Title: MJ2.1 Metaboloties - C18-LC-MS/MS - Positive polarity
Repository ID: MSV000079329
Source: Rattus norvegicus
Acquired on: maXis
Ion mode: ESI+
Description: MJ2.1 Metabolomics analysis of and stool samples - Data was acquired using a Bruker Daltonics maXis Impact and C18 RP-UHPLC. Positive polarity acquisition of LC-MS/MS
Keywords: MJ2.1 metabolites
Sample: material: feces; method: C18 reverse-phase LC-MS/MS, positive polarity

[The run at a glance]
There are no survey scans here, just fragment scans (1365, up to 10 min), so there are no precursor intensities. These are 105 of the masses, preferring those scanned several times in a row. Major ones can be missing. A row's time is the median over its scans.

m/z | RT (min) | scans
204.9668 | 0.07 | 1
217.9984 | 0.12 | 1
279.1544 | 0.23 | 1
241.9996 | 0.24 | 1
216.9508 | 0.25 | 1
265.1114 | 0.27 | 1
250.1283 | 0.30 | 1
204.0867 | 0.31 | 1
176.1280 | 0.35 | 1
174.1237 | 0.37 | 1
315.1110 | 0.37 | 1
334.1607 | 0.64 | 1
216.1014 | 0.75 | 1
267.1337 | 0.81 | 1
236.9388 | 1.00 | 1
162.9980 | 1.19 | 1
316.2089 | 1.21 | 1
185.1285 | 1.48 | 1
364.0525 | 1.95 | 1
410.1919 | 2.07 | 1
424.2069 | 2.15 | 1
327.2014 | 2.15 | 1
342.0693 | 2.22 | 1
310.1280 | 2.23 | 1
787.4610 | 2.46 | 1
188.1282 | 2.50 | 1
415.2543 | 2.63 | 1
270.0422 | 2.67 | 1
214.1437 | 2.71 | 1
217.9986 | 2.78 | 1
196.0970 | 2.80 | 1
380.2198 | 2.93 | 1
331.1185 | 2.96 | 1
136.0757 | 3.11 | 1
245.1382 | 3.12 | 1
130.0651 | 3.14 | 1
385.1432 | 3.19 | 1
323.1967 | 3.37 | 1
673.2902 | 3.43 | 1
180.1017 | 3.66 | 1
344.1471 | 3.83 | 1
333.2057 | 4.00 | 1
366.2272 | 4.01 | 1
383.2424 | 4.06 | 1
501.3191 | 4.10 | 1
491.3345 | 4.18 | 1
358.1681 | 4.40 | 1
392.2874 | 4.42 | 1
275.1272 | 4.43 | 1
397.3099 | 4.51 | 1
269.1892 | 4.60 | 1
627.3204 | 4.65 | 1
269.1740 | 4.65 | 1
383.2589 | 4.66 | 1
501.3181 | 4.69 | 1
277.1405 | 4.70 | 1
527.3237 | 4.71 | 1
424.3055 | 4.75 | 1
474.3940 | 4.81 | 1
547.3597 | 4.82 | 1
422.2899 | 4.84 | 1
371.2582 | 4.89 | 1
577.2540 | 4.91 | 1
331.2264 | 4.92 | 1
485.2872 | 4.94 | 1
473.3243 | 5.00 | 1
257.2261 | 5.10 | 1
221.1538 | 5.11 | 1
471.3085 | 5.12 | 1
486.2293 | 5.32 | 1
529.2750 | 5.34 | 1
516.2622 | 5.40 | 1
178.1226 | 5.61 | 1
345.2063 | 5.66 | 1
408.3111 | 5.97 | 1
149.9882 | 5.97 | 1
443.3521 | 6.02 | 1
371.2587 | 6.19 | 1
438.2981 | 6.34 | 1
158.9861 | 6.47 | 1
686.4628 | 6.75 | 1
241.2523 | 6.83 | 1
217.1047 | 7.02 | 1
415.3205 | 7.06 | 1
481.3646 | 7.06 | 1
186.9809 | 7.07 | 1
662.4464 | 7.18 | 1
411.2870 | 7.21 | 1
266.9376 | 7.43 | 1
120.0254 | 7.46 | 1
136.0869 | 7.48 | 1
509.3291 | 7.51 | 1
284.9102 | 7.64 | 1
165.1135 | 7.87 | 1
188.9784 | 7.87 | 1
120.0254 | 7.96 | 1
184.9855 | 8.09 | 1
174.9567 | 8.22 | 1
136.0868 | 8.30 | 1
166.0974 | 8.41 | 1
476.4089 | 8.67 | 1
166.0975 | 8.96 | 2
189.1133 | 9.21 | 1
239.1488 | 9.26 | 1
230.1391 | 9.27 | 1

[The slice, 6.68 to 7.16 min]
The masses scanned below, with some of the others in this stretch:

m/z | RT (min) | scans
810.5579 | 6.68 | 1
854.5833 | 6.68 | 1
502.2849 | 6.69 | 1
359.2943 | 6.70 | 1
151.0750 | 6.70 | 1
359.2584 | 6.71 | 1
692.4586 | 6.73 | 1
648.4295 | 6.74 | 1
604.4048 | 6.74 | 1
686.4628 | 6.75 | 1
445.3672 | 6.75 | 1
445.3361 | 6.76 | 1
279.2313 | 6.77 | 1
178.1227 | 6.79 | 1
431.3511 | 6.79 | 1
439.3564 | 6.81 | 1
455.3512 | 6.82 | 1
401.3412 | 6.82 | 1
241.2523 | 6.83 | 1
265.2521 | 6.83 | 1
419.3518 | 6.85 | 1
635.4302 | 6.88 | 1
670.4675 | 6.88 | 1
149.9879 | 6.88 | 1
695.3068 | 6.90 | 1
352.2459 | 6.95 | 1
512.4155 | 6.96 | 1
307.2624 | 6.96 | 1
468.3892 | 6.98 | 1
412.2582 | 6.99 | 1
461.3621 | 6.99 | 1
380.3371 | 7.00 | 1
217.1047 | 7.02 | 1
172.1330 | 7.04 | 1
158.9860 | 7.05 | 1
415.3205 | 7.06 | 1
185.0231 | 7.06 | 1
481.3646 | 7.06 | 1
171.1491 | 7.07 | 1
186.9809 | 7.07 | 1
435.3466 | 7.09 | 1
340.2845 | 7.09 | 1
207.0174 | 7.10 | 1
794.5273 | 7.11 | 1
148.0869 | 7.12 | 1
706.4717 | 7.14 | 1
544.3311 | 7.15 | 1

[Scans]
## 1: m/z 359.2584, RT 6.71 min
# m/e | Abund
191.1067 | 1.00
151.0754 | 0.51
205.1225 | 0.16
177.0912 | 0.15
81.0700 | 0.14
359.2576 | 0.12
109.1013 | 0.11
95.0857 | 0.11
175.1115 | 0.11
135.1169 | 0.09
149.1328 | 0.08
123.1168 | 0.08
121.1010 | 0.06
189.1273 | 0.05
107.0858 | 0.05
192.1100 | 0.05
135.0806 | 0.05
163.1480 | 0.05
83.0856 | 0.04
Ion formula C23H35O3+; adduct and structure open.
Assigned peaks:
  359.2576: C23H35O3+ precursor
  205.1225: C13H17O2+
  191.1067: C12H15O2+
  189.1273: C13H17O+
  177.0912: C11H13O2+
  175.1115: C12H15O+
  163.1480: C12H19+
  151.0754: C9H11O2+
  149.1328: C11H17+
  135.1169: C10H15+
  135.0806: C9H11O+
  123.1168: C9H15+
  121.1010: C9H13+
  109.1013: C8H13+
  107.0858: C8H11+
  95.0857: C7H11+
  83.0856: C6H11+
  81.0700: C6H9+

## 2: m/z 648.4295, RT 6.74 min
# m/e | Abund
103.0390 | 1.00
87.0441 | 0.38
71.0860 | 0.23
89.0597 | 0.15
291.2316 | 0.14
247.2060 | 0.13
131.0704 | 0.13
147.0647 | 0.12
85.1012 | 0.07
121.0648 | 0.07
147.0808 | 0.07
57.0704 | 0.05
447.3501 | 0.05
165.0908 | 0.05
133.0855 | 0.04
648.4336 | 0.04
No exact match. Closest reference: Nonoxynol-9, CCCCCCCCCc1ccc(OCCOCCOCCOCCOCCOCCOCCOCCOCCO)cc1 ([M+NH4]+ 634.4525), shifted by +13.9793 (+O -H2). Likely C33H58O11, observed as [M+NH4]+. The formula is firmer than the structure.
Assigned peaks:
  648.4336: C33H62NO11+ precursor
  291.2316: C19H31O2+
  247.2060: C17H27O+
  165.0908: C10H13O2+
  147.0808: C10H11O+
  147.0647: C6H11O4+
  133.0855: C6H13O3+
  131.0704: C6H11O3+
  121.0648: C8H9O+
  103.0390: C4H7O3+
  89.0597: C4H9O2+
  87.0441: C4H7O2+
  85.1012: C6H13+
  71.0860: C5H11+
  57.0704: C4H9+

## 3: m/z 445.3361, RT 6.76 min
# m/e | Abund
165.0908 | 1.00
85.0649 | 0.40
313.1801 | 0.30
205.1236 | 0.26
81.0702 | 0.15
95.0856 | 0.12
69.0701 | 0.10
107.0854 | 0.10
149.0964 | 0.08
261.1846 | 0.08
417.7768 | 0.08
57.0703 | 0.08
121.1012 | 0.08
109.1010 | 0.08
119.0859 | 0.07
Low-mass fragments fit 149.0964 C10H13O+, 121.1012 C9H13+, 119.0859 C9H11+, 109.1010 C8H13+, 107.0854 C8H11+, 95.0856 C7H11+, 85.0649 C5H9O+, 81.0702 C6H9+, 69.0701 C5H9+, 57.0703 C4H9+. No formula scored well. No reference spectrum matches.

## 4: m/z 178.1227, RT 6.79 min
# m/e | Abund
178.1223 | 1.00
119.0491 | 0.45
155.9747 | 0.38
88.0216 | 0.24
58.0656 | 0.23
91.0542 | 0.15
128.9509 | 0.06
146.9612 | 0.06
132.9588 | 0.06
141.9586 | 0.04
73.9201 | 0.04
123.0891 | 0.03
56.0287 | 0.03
Ion formula C11H16NO+; adduct and structure open.
Assigned peaks:
  178.1223: C11H16NO+ precursor
  119.0491: C8H7O+ (C3H9N lost)
  91.0542: C7H7+ (C4H9NO lost)
  58.0656: C3H8N+
Possible structures for C11H16NO [M]+ (probability):
  23% trimethyl(phenacyl)azanium, C[N+](C)(C)CC(=O)c1ccccc1
  18% (3-formylphenyl)methyl-trimethylazanium, C[N+](C)(C)Cc1cccc(C=O)c1
  17% (2-formylphenyl)methyl-trimethylazanium, C[N+](C)(C)Cc1ccccc1C=O
  4% (4-formylphenyl)methyl-trimethylazanium, C[N+](C)(C)Cc1ccc(C=O)cc1
  38% other

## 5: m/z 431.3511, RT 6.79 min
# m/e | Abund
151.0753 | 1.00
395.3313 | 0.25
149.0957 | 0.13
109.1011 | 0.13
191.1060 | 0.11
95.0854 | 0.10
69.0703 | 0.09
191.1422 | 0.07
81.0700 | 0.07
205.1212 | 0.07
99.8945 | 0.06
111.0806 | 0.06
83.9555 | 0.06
Best ion formula, uncertain: C28H47O3+.
Assigned peaks:
  395.3313: C28H43O+ (2 H2O lost)
  205.1212: C13H17O2+
  191.1422: C13H19O+
  191.1060: C12H15O2+
  151.0753: C9H11O2+
  149.0957: C10H13O+
  111.0806: C7H11O+
  109.1011: C8H13+
  95.0854: C7H11+
  81.0700: C6H9+
  69.0703: C5H9+

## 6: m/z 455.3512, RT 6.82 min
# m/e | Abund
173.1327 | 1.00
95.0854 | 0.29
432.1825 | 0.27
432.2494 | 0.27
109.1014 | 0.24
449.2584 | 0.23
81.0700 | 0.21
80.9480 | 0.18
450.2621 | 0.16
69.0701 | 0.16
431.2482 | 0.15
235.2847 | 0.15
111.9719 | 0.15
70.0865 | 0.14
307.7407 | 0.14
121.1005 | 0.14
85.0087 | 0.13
Ion formula C30H47O3+; adduct and structure open.
Assigned peaks:
  173.1327: C13H17+
  121.1005: C9H13+
  109.1014: C8H13+
  95.0854: C7H11+
  81.0700: C6H9+
  69.0701: C5H9+

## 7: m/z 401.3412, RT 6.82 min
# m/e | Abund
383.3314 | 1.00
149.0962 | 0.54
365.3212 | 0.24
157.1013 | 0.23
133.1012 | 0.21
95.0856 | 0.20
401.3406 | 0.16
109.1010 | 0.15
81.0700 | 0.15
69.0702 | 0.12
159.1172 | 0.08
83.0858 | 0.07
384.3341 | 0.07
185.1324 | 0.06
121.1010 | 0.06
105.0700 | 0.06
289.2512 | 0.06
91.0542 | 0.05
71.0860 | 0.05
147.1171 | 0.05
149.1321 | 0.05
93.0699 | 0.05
Ion formula C27H45O2+; adduct and structure open.
Assigned peaks:
  401.3406: C27H45O2+ precursor
  383.3314: C27H43O+ (H2O lost)
  365.3212: C27H41+ (2 H2O lost)
  289.2512: C20H33O+
  185.1324: C14H17+
  159.1172: C12H15+
  157.1013: C12H13+
  149.1321: C11H17+
  149.0962: C10H13O+
  147.1171: C11H15+
  133.1012: C10H13+
  121.1010: C9H13+
  109.1010: C8H13+
  105.0700: C8H9+
  95.0856: C7H11+
  93.0699: C7H9+
  91.0542: C7H7+
  83.0858: C6H11+
  81.0700: C6H9+
  71.0860: C5H11+
  69.0702: C5H9+

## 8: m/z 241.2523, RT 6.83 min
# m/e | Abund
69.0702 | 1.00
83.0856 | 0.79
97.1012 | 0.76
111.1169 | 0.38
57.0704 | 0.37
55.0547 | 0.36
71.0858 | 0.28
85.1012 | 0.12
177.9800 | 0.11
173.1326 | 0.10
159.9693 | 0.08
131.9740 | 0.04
Ion formula C16H33O+; adduct and structure open.
Assigned peaks:
  111.1169: C8H15+
  97.1012: C7H13+
  85.1012: C6H13+
  83.0856: C6H11+
  71.0858: C5H11+
  69.0702: C5H9+
  57.0704: C4H9+
  55.0547: C4H7+

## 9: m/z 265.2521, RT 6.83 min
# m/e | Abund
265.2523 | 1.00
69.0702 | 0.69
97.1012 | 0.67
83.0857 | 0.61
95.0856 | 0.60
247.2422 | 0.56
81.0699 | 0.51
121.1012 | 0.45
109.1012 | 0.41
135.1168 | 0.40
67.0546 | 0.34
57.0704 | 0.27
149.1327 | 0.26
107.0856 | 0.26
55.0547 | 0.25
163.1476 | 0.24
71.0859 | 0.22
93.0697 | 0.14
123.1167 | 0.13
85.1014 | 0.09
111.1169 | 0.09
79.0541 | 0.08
C18H34O2, seen as [M+H-H2O]+: FA 18:1.
Assigned peaks:
  265.2523: C18H33O+ precursor
  247.2422: C18H31+ (H2O lost)
  163.1476: C12H19+
  149.1327: C11H17+
  135.1168: C10H15+
  123.1167: C9H15+
  121.1012: C9H13+
  111.1169: C8H15+
  109.1012: C8H13+
  107.0856: C8H11+
  97.1012: C7H13+
  95.0856: C7H11+
  93.0697: C7H9+
  85.1014: C6H13+
  83.0857: C6H11+
  81.0699: C6H9+
  79.0541: C6H7+
  71.0859: C5H11+
  69.0702: C5H9+
  67.0546: C5H7+
  57.0704: C4H9+
  55.0547: C4H7+

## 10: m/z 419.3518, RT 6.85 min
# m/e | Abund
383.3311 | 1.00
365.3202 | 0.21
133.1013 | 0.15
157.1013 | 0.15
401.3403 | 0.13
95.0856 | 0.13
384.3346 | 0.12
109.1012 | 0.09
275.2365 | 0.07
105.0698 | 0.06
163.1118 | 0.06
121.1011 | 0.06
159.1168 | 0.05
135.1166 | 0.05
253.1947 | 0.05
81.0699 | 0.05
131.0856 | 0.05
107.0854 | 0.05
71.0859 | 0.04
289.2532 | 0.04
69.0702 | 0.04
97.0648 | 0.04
Likely formula C27H46O3 ([M+H]+, ion C27H47O3+). Class: Steroids and steroid derivatives.
Assigned peaks:
  401.3403: C27H45O2+ (H2O lost)
  383.3311: C27H43O+ (2 H2O lost)
  365.3202: C27H41+ (3 H2O lost)
  289.2532: C20H33O+
  275.2365: C19H31O+
  163.1118: C11H15O+
  159.1168: C12H15+
  157.1013: C12H13+
  135.1166: C10H15+
  133.1013: C10H13+
  131.0856: C10H11+
  121.1011: C9H13+
  109.1012: C8H13+
  107.0854: C8H11+
  105.0698: C8H9+
  97.0648: C6H9O+
  95.0856: C7H11+
  81.0699: C6H9+
  71.0859: C5H11+
  69.0702: C5H9+

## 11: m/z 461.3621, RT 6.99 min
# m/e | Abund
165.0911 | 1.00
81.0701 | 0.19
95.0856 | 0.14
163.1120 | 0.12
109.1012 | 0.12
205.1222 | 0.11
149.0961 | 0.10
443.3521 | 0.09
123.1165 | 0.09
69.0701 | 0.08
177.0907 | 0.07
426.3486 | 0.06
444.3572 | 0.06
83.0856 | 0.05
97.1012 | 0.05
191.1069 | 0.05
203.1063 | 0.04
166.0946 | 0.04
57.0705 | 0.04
Ion formula C29H49O4+; adduct and structure open. Class: Prenol lipids.
Assigned peaks:
  443.3521: C29H47O3+ (H2O lost)
  205.1222: C13H17O2+
  203.1063: C13H15O2+
  191.1069: C12H15O2+
  177.0907: C11H13O2+
  165.0911: C10H13O2+
  163.1120: C11H15O+
  149.0961: C10H13O+
  123.1165: C9H15+
  109.1012: C8H13+
  97.1012: C7H13+
  95.0856: C7H11+
  83.0856: C6H11+
  81.0701: C6H9+
  69.0701: C5H9+
  57.0705: C4H9+

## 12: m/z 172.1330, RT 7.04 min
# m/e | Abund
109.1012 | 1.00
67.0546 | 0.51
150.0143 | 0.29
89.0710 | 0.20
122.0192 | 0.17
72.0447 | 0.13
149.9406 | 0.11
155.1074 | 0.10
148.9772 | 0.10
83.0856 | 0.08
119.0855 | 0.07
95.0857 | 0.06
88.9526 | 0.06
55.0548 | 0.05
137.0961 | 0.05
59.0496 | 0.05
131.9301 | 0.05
Ion formula C9H18NO2+; adduct and structure open. May be an in-source fragment.
Assigned peaks:
  155.1074: C9H15O2+ (NH3 lost)
  137.0961: C9H13O+ (H2O + NH3 lost)
  119.0855: C9H11+ (2 H2O + NH3 lost)
  109.1012: C8H13+ (CH5NO2 lost)
  95.0857: C7H11+ (C2H7NO2 lost)
  83.0856: C6H11+ (C3H7NO2 lost)
  67.0546: C5H7+
  59.0496: C3H7O+
  55.0548: C4H7+

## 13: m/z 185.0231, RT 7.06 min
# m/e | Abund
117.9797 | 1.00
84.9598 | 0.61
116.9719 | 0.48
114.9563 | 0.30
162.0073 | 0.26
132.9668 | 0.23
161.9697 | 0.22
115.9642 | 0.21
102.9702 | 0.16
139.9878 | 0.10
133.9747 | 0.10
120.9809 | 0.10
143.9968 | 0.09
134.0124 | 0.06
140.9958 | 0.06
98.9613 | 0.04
Likely inorganic or metal-containing ion.

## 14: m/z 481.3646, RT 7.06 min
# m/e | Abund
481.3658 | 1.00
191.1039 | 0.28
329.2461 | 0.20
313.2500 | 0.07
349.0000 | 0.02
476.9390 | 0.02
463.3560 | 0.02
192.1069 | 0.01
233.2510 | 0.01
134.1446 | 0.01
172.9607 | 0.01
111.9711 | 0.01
Best ion formula, uncertain: C30H50NaO3+.
Assigned peaks:
  481.3658: C30H50NaO3+ precursor
  463.3560: C30H48NaO2+ (H2O lost)
  313.2500: C20H34NaO+
  191.1039: C10H16NaO2+

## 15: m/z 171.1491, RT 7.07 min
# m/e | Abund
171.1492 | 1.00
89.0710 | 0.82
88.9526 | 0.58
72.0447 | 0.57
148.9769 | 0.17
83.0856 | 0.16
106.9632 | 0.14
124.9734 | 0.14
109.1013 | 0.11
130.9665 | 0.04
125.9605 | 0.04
Ion formula C9H19N2O+; adduct and structure open.
Assigned peaks:
  171.1492: C9H19N2O+ precursor
  109.1013: C8H13+ (CH6N2O lost)
  89.0710: C3H9N2O+ (C6H10 lost)
  83.0856: C6H11+ (C3H8N2O lost)
  72.0447: C3H6NO+ (C6H13N lost)
Possible structures for C9H18N2O [M+H]+ (probability):
  37% 3-Cyclohexyl-1,1-dimethylurea, CN(C)C(=O)NC1CCCCC1
  63% other

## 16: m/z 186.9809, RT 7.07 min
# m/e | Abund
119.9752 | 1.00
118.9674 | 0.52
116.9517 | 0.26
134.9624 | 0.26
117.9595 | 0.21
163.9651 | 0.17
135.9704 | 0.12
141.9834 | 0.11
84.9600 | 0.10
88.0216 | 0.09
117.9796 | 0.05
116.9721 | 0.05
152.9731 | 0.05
Likely inorganic or metal-containing ion.

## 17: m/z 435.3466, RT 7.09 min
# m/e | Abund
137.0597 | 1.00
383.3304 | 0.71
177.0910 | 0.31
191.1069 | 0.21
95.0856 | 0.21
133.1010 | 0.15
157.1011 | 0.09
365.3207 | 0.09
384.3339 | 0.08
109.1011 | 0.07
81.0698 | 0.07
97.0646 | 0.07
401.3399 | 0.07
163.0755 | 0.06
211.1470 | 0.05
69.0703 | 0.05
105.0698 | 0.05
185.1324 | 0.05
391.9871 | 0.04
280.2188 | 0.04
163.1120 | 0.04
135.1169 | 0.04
Ion formula C27H47O4+; adduct and structure open. Class: Steroids and steroid derivatives.
Assigned peaks:
  211.1470: C16H19+
  191.1069: C12H15O2+
  185.1324: C14H17+
  177.0910: C11H13O2+
  163.1120: C11H15O+
  163.0755: C10H11O2+
  157.1011: C12H13+
  137.0597: C8H9O2+
  135.1169: C10H15+
  133.1010: C10H13+
  109.1011: C8H13+
  105.0698: C8H9+
  97.0646: C6H9O+
  95.0856: C7H11+
  81.0698: C6H9+
  69.0703: C5H9+
Possible structures for C27H46O4 [M+H]+ (probability):
  7% astropectenol B, CC(C)CCCC(C)C1CC2(O)OOC3CC4CC(O)CCC4(C)C4CCC1(C)C2C34
  4% CC(C)(O)CCCC(C)(OO)C1CCC2C3CC=C4CC(O)CCC4(C)C3CCC21C
  89% other

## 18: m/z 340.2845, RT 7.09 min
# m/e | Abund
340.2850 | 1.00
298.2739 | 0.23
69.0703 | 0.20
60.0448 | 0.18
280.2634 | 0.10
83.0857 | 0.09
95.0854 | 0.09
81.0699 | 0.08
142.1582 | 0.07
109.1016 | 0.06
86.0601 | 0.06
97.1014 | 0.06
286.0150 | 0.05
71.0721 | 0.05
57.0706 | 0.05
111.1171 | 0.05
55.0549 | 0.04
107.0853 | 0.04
Ion formula C20H38NO3+; adduct and structure open.
Assigned peaks:
  340.2850: C20H38NO3+ precursor
  298.2739: C18H36NO2+ (C2H2O lost)
  280.2634: C18H34NO+ (C2H4O2 lost)
  142.1582: C9H20N+
  111.1171: C8H15+
  109.1016: C8H13+
  107.0853: C8H11+
  97.1014: C7H13+
  95.0854: C7H11+
  86.0601: C4H8NO+
  83.0857: C6H11+
  81.0699: C6H9+
  69.0703: C5H9+
  60.0448: C2H6NO+
  57.0706: C4H9+
  55.0549: C4H7+

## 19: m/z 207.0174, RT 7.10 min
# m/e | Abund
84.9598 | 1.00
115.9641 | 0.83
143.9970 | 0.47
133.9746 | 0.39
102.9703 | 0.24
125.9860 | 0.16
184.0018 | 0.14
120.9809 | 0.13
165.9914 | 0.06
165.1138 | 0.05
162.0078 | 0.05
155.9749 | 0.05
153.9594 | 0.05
Likely inorganic or metal-containing ion.

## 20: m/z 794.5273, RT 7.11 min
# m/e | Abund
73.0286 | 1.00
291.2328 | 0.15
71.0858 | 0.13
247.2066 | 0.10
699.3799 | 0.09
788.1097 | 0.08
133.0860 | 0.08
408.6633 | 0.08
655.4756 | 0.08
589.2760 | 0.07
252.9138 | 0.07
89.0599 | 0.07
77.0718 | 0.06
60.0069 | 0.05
Likely formula C40H72O14 ([M+NH4]+, ion C40H76NO14+).
Assigned peaks:
  655.4756: C37H67O9+
  291.2328: C19H31O2+
  247.2066: C17H27O+
  133.0860: C6H13O3+
  89.0599: C4H9O2+
  73.0286: C3H5O2+
  71.0858: C5H11+
Possible structures for C40H72O14 [M+NH4]+ (probability):
  12% CCCCCCCCCc1ccc(OCCOCCOCCOCCOCCOCCOCCOCCOCCOCCOCCOCC(=O)OC)cc1
  10% CCCCCCCCCc1ccc(OCCOCCOCCOCCOCCOCCOCCOCCOCCOCCOCCOCCC(=O)O)cc1
  6% CCCCCCCCCc1ccc(OCCOCCOCCOCCOCCOCCOCCOCCOCCOCCOCCOCCOC=O)cc1 (in silico)
  72% other

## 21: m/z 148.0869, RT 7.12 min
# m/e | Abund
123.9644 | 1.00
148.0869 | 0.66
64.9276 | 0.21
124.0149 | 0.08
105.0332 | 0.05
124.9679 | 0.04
Best ion formula, uncertain: C8H10N3+. Another ion of the same compound would help confirm this. Some main peaks are unassigned, so the spectrum may be mixed.

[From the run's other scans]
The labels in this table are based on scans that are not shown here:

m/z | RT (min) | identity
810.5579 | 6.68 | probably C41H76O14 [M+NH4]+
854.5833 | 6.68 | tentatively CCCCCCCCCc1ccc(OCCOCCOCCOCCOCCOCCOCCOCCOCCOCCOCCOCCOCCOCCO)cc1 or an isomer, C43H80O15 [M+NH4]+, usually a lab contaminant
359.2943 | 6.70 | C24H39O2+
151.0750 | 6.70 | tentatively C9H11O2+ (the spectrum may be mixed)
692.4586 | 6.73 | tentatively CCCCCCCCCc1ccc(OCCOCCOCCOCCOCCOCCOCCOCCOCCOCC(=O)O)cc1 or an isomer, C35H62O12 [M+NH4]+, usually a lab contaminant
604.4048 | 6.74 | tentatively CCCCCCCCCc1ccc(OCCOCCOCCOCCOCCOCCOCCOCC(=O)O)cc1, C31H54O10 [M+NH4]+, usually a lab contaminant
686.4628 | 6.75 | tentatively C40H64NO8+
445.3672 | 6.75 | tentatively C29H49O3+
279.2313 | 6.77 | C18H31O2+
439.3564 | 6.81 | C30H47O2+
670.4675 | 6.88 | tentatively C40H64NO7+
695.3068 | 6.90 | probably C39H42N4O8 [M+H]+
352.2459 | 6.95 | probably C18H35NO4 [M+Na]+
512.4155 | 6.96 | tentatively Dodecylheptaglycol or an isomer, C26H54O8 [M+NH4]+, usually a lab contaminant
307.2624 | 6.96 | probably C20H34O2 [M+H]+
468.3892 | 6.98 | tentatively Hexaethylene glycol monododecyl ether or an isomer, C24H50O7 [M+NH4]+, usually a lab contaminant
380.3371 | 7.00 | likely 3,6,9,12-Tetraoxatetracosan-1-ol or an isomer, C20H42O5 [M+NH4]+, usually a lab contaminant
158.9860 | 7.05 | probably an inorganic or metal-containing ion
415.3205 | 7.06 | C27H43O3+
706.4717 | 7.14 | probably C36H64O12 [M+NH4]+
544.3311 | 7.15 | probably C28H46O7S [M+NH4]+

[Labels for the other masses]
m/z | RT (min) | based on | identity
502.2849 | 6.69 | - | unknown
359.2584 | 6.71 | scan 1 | C23H35O3+
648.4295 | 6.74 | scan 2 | probably C33H58O11 [M+NH4]+
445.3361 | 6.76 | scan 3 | unknown
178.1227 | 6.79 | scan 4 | C11H16NO+
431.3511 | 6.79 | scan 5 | tentatively C28H47O3+
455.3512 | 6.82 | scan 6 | C30H47O3+
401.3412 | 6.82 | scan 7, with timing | probably [M+H-H2O]+ of the molecule that gives 419.3518 (C27H46O3)
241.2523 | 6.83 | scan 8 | C16H33O+
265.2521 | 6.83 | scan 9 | putatively FA 18:1, C18H34O2 [M+H-H2O]+
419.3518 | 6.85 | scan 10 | probably C27H46O3 [M+H]+
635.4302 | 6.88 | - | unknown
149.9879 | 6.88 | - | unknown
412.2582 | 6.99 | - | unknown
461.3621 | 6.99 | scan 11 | C29H49O4+
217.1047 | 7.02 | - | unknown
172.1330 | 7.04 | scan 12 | C9H18NO2+
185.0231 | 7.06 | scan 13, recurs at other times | probably an inorganic or metal-containing ion (perhaps background, or a peak's tail)
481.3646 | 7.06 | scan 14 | tentatively C30H50NaO3+
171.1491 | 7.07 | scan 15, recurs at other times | C9H19N2O+ (perhaps background, or a peak's tail)
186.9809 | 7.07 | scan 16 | probably an inorganic or metal-containing ion
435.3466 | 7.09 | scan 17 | C27H47O4+
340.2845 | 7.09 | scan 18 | C20H38NO3+
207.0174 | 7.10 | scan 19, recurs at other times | probably an inorganic or metal-containing ion (perhaps background, or a peak's tail)
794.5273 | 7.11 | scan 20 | probably C40H72O14 [M+NH4]+
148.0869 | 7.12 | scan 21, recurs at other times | tentatively C8H10N3+ (the spectrum may be mixed) (perhaps background, or a peak's tail)

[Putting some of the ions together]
- At 6.85 min, 2 masses probably come from one molecule, C27H46O3: 419.3518 [M+H]+ and 401.3412 [M+H-H2O]+.